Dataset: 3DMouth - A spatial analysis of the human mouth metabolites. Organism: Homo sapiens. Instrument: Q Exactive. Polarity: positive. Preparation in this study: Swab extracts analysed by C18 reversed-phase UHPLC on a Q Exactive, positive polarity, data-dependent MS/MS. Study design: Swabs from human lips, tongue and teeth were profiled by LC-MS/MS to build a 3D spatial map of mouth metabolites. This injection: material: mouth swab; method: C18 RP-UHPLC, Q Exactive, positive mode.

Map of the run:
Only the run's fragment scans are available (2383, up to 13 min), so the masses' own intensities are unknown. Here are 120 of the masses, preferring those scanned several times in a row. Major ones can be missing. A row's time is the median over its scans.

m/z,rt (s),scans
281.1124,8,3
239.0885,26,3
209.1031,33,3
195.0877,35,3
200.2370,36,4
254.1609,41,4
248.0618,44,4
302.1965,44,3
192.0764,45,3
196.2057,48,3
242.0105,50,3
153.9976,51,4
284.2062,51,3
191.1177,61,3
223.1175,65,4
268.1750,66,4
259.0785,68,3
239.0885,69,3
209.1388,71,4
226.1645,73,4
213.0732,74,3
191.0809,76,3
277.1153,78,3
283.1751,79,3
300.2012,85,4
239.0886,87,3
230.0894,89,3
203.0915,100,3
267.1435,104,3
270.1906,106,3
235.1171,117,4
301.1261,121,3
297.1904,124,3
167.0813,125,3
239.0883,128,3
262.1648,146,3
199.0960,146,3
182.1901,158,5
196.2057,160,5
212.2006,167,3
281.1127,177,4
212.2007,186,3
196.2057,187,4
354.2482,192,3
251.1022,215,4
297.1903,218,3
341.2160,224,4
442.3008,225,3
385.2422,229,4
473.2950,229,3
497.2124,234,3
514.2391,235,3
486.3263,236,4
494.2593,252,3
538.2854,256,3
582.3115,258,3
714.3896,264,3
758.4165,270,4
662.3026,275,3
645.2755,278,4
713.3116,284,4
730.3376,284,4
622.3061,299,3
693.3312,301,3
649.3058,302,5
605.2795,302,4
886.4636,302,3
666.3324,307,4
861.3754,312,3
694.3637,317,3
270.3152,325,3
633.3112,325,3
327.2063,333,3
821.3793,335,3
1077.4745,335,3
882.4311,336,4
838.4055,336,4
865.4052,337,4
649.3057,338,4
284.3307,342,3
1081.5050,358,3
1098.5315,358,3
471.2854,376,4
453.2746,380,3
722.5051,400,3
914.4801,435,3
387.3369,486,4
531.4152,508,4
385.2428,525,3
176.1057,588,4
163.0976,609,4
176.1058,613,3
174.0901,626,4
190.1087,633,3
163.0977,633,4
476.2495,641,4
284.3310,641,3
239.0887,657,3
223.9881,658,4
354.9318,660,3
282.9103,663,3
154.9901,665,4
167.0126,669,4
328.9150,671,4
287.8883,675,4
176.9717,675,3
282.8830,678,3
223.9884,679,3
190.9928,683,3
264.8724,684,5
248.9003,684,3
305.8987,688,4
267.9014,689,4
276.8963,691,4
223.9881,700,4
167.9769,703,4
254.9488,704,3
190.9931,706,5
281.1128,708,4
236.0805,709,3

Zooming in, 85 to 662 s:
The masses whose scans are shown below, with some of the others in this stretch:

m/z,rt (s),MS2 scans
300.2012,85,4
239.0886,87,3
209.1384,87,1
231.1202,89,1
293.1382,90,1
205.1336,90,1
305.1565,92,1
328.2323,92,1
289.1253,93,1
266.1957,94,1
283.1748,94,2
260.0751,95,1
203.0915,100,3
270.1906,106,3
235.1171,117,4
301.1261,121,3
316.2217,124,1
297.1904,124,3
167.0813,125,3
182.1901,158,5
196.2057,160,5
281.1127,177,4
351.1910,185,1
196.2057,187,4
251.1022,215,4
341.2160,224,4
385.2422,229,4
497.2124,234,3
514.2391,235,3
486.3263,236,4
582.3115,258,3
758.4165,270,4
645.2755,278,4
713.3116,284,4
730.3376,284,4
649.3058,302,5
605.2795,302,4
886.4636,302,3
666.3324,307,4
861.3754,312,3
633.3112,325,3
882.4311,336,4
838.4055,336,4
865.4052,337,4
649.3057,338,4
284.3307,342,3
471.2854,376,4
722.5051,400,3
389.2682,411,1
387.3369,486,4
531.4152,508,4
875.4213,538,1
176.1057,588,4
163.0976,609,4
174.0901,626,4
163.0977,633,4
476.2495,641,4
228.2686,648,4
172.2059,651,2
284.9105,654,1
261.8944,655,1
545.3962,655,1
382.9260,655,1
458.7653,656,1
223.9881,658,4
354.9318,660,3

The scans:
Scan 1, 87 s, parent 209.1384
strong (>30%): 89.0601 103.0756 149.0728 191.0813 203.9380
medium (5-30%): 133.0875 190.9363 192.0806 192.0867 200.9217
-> [M+H]+ of C9H20O5; a weak lead is COCCOCCOCCOCCO or something close to it. Much of the strong signal is not assigned to this ion.

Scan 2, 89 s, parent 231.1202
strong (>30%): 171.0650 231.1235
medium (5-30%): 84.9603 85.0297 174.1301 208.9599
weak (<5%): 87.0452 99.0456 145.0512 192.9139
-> Appears at about the same time as scan 1, and together they fit one molecule, C9H20O5, as [M+H]+ there and [M+Na]+ here. From this scan alone: Low-mass fragments fit 85.0297 C4H5O2+. No confident formula. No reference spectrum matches.

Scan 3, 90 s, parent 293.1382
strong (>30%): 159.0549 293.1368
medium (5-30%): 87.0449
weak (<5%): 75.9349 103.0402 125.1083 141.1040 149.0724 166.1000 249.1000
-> Tentative composition C15H18N4NaO+. Another ion of the same compound would help confirm this.
Peaks: m/z 125.1083 C7H13N2+; m/z 141.1040 C7H13N2O+; m/z 149.0724 C8H9N2O+; m/z 249.1000 C14H14N2NaO+ (CH4N2 lost); m/z 293.1368 precursor

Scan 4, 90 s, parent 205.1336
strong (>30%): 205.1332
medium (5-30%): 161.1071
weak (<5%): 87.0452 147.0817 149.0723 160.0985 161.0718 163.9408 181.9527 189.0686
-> Ion C12H17N2O+, likely [M+H]+ of C12H16N2O; structure open.
Peaks: m/z 147.0817 C10H11O+ (C2H6N2 lost); m/z 149.0723 C8H9N2O+ (C4H8 lost); m/z 161.0718 C9H9N2O+ (C3H8 lost); m/z 161.1071 C10H13N2+ (C2H4O lost); m/z 205.1332 precursor

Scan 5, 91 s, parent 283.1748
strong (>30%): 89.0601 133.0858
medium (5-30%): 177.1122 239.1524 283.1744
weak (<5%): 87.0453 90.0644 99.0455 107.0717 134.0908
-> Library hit: Hexaethylene glycol; C12H26O7; [M+H]+; OCCOCCOCCOCCOCCOCCO. Belongs to Organic oxygen compounds / Organooxygen compounds.
Peaks: m/z 87.0453 C4H7O2+; m/z 89.0601 C4H9O2+ from *CCOCCO; m/z 177.1122 C8H17O4+ from *CCOCCOCCOCCO; m/z 283.1744 precursor

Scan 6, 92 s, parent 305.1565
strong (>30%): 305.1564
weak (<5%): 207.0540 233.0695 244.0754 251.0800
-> Comes out with scan 5, and together they fit one molecule, C12H26O7, as [M+H]+ there and [M+Na]+ here. The ion is then C12H26NaO7+.

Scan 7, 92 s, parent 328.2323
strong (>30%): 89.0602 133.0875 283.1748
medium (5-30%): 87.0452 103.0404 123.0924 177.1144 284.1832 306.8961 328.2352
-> Tentative composition C14H34NO7+. Class: Organooxygen compounds.
Peaks: m/z 87.0452 C4H7O2+; m/z 89.0602 C4H9O2+; m/z 103.0404 C4H7O3+; m/z 283.1748 C12H27O7+ (C2H7N lost); m/z 328.2352 precursor

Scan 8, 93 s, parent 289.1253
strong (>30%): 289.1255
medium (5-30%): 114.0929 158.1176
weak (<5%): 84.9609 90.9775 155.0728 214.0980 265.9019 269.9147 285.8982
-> Tentative composition C11H22NaO7+. Another ion of the same compound would help confirm this.

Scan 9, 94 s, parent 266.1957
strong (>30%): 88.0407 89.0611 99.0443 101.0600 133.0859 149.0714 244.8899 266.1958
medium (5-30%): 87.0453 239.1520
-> Tentative composition C12H28NO5+. Another ion of the same compound would help confirm this.
Peaks: m/z 87.0453 C4H7O2+; m/z 88.0407 C3H6NO2+; m/z 89.0611 C4H9O2+; m/z 99.0443 C5H7O2+; m/z 101.0600 C5H9O2+; m/z 266.1958 precursor

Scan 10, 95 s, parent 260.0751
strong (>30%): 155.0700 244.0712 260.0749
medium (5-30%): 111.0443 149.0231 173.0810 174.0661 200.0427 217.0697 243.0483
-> Ion C9H11N5NaO3+, likely [M+Na]+ of C9H11N5O3; structure open. This scan alone may not settle the call.
Peaks: m/z 111.0443 C6H7O2+; m/z 174.0661 C9H8N3O+ (H3N2NaO2 lost); m/z 200.0427 C8H7N3NaO2+ (CH4N2O lost); m/z 217.0697 C8H10N4NaO2+ (HNCO lost); m/z 243.0483 C9H8N4NaO3+ (NH3 lost); m/z 260.0749 precursor

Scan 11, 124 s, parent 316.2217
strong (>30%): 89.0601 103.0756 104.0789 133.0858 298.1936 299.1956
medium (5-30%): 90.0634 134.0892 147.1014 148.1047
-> Neutral losses: NH3 to 299.1956. Low-mass fragments fit 89.0601 C4H9O2+. Commonly read as 89.0601 (polyethylene glycol unit), though other structures fit. No confident formula. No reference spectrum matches.

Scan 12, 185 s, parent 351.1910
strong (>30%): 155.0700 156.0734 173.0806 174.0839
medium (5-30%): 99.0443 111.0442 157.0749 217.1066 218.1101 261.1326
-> Ion C16H29O8+, likely [M+H]+ of C16H28O8; structure open. The selected precursor is its M+2 isotope peak.

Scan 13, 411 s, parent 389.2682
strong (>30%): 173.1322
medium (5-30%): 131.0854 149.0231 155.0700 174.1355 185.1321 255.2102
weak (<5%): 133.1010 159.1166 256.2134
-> Tentatively CC(C)c1ccc2c(c1)CCC1C(C)(C(=O)OCCOCCO)CCCC21C (C24H36O4, [M+H]+). Class: Prenol lipids.
Peaks: m/z 131.0854 C10H11+; m/z 149.0231 C8H5O3+; m/z 159.1166 C12H15+; m/z 173.1322 C13H17+; m/z 185.1321 C14H17+; m/z 255.2102 C19H27+
Candidates for C24H36O4 [M+H]+, with the chance of each: CC(C)c1ccc2c(c1)CCC1C(C)(C(=O)OCCOCCO)CCCC21C 0.52; CC(C)c1ccc2c(c1)CCC1CC(C)(C(=O)OCCOCCO)CCC21C 0.04; none of these 0.44

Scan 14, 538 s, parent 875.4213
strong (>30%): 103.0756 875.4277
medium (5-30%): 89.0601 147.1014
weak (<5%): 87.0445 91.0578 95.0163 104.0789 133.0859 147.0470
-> Low-mass fragments fit 89.0601 C4H9O2+, 87.0445 C4H7O2+. No confident formula. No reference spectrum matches.

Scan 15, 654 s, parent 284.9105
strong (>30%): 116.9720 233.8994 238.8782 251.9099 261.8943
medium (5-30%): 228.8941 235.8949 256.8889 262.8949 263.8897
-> Likely inorganic or metal-containing ion.

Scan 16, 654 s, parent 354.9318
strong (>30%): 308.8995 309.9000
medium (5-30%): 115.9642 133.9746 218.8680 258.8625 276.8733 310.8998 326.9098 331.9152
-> Likely inorganic or metal-containing ion.

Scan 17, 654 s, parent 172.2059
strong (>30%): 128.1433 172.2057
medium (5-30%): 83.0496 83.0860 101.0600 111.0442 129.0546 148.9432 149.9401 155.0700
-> Tentative composition C11H26N+. This scan alone may not settle the call.

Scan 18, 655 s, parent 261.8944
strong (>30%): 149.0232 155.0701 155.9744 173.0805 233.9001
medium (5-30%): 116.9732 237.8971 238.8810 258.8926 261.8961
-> Likely inorganic or metal-containing ion.

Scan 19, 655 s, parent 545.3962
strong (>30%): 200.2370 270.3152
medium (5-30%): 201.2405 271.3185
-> Candidate ion formulas, none certain: C29H57N2O5S+ 0.09. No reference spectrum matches.

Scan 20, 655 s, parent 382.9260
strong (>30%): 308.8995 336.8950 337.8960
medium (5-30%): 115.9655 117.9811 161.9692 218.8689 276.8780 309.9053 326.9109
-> Likely inorganic or metal-containing ion.

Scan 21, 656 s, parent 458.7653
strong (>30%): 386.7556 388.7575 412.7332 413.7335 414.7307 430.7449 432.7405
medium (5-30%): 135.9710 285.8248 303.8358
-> Likely inorganic or metal-containing ion.

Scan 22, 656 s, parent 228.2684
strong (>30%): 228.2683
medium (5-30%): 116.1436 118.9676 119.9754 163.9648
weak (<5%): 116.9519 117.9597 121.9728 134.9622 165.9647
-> Tentative composition C15H34N+. This scan alone may not settle the call.

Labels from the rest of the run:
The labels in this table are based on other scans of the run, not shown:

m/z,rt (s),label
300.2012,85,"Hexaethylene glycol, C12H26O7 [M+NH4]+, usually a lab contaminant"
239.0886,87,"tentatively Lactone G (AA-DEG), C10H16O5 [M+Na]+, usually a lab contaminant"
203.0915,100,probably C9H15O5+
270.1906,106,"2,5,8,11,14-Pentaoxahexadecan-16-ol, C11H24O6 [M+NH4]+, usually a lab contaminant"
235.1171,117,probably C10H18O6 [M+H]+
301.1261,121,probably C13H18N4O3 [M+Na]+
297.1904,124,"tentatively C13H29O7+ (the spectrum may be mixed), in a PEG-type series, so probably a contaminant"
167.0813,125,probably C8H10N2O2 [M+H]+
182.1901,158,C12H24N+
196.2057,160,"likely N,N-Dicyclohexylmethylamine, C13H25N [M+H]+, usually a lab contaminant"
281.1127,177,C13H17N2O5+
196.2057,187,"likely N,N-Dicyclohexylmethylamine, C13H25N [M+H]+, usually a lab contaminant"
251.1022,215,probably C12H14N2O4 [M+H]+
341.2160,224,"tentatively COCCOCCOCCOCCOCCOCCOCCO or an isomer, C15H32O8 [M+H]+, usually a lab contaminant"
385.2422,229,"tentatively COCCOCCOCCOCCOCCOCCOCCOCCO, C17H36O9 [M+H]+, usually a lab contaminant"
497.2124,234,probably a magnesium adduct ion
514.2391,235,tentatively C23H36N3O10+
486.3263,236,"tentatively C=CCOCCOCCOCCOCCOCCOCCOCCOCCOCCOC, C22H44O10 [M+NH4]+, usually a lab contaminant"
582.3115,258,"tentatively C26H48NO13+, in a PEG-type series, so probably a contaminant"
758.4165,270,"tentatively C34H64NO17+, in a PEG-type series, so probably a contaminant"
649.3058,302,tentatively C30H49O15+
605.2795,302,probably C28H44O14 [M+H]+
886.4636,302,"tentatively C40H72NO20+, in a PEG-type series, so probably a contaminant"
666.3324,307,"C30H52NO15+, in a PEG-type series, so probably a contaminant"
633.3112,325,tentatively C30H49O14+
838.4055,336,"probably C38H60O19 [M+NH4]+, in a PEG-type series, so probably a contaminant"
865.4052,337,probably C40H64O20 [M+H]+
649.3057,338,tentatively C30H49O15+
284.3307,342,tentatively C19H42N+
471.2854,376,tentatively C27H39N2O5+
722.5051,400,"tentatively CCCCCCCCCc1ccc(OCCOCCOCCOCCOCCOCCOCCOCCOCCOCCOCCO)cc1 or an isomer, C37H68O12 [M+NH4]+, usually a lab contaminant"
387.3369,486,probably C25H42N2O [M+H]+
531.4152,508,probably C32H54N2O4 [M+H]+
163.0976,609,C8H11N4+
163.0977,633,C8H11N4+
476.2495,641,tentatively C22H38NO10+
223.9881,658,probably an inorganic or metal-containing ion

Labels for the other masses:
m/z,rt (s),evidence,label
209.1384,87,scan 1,"tentatively COCCOCCOCCOCCO or an isomer, C9H20O5 [M+H]+ (the spectrum may be mixed), usually a lab contaminant"
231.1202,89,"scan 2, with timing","probably [M+Na]+ of the molecule that gives 209.1384 (tentatively COCCOCCOCCOCCO or an isomer), usually a lab contaminant"
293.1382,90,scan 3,tentatively C15H18N4NaO+
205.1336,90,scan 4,probably C12H16N2O [M+H]+
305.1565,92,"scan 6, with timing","probably [M+Na]+ of the molecule that gives 283.1748 (putatively Hexaethylene glycol), usually a lab contaminant"
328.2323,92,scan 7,tentatively C14H34NO7+
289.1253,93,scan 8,tentatively C11H22NaO7+
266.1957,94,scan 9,tentatively C12H28NO5+
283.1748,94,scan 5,"putatively Hexaethylene glycol, C12H26O7 [M+H]+, usually a lab contaminant"
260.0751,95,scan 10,probably C9H11N5O3 [M+Na]+
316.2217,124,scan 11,unknown
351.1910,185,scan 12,perhaps an isotope peak of C16H29O8+
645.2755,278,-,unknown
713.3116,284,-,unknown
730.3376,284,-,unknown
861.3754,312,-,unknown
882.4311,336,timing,probably [M+NH4]+ of the molecule that gives 865.4052 (C40H64O20)
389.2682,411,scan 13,"tentatively CC(C)c1ccc2c(c1)CCC1C(C)(C(=O)OCCOCCO)CCCC21C, C24H36O4 [M+H]+"
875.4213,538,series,"probably an ethoxylated polymer, one of a series with steps of C2H4O"
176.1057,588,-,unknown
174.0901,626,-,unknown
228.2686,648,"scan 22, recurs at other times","tentatively C15H34N+ (perhaps background, or a peak's tail)"
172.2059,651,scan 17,tentatively C11H26N+
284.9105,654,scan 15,probably an inorganic or metal-containing ion
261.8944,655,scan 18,probably an inorganic or metal-containing ion
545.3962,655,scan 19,unknown
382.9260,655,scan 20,probably an inorganic or metal-containing ion
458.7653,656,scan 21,probably an inorganic or metal-containing ion
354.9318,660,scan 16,probably an inorganic or metal-containing ion

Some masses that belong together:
- At 87 s, 2 masses probably come from one molecule, tentatively COCCOCCOCCOCCO or an isomer (C9H20O5), usually a lab contaminant: 209.1384 [M+H]+ and 231.1202 [M+Na]+.
- At 94 s, 2 masses probably come from one molecule, putatively Hexaethylene glycol (C12H26O7), usually a lab contaminant: 283.1748 [M+H]+ and 305.1565 [M+Na]+.
- At 337 s, 2 masses probably come from one molecule, C40H64O20: 865.4052 [M+H]+ and 882.4311 [M+NH4]+.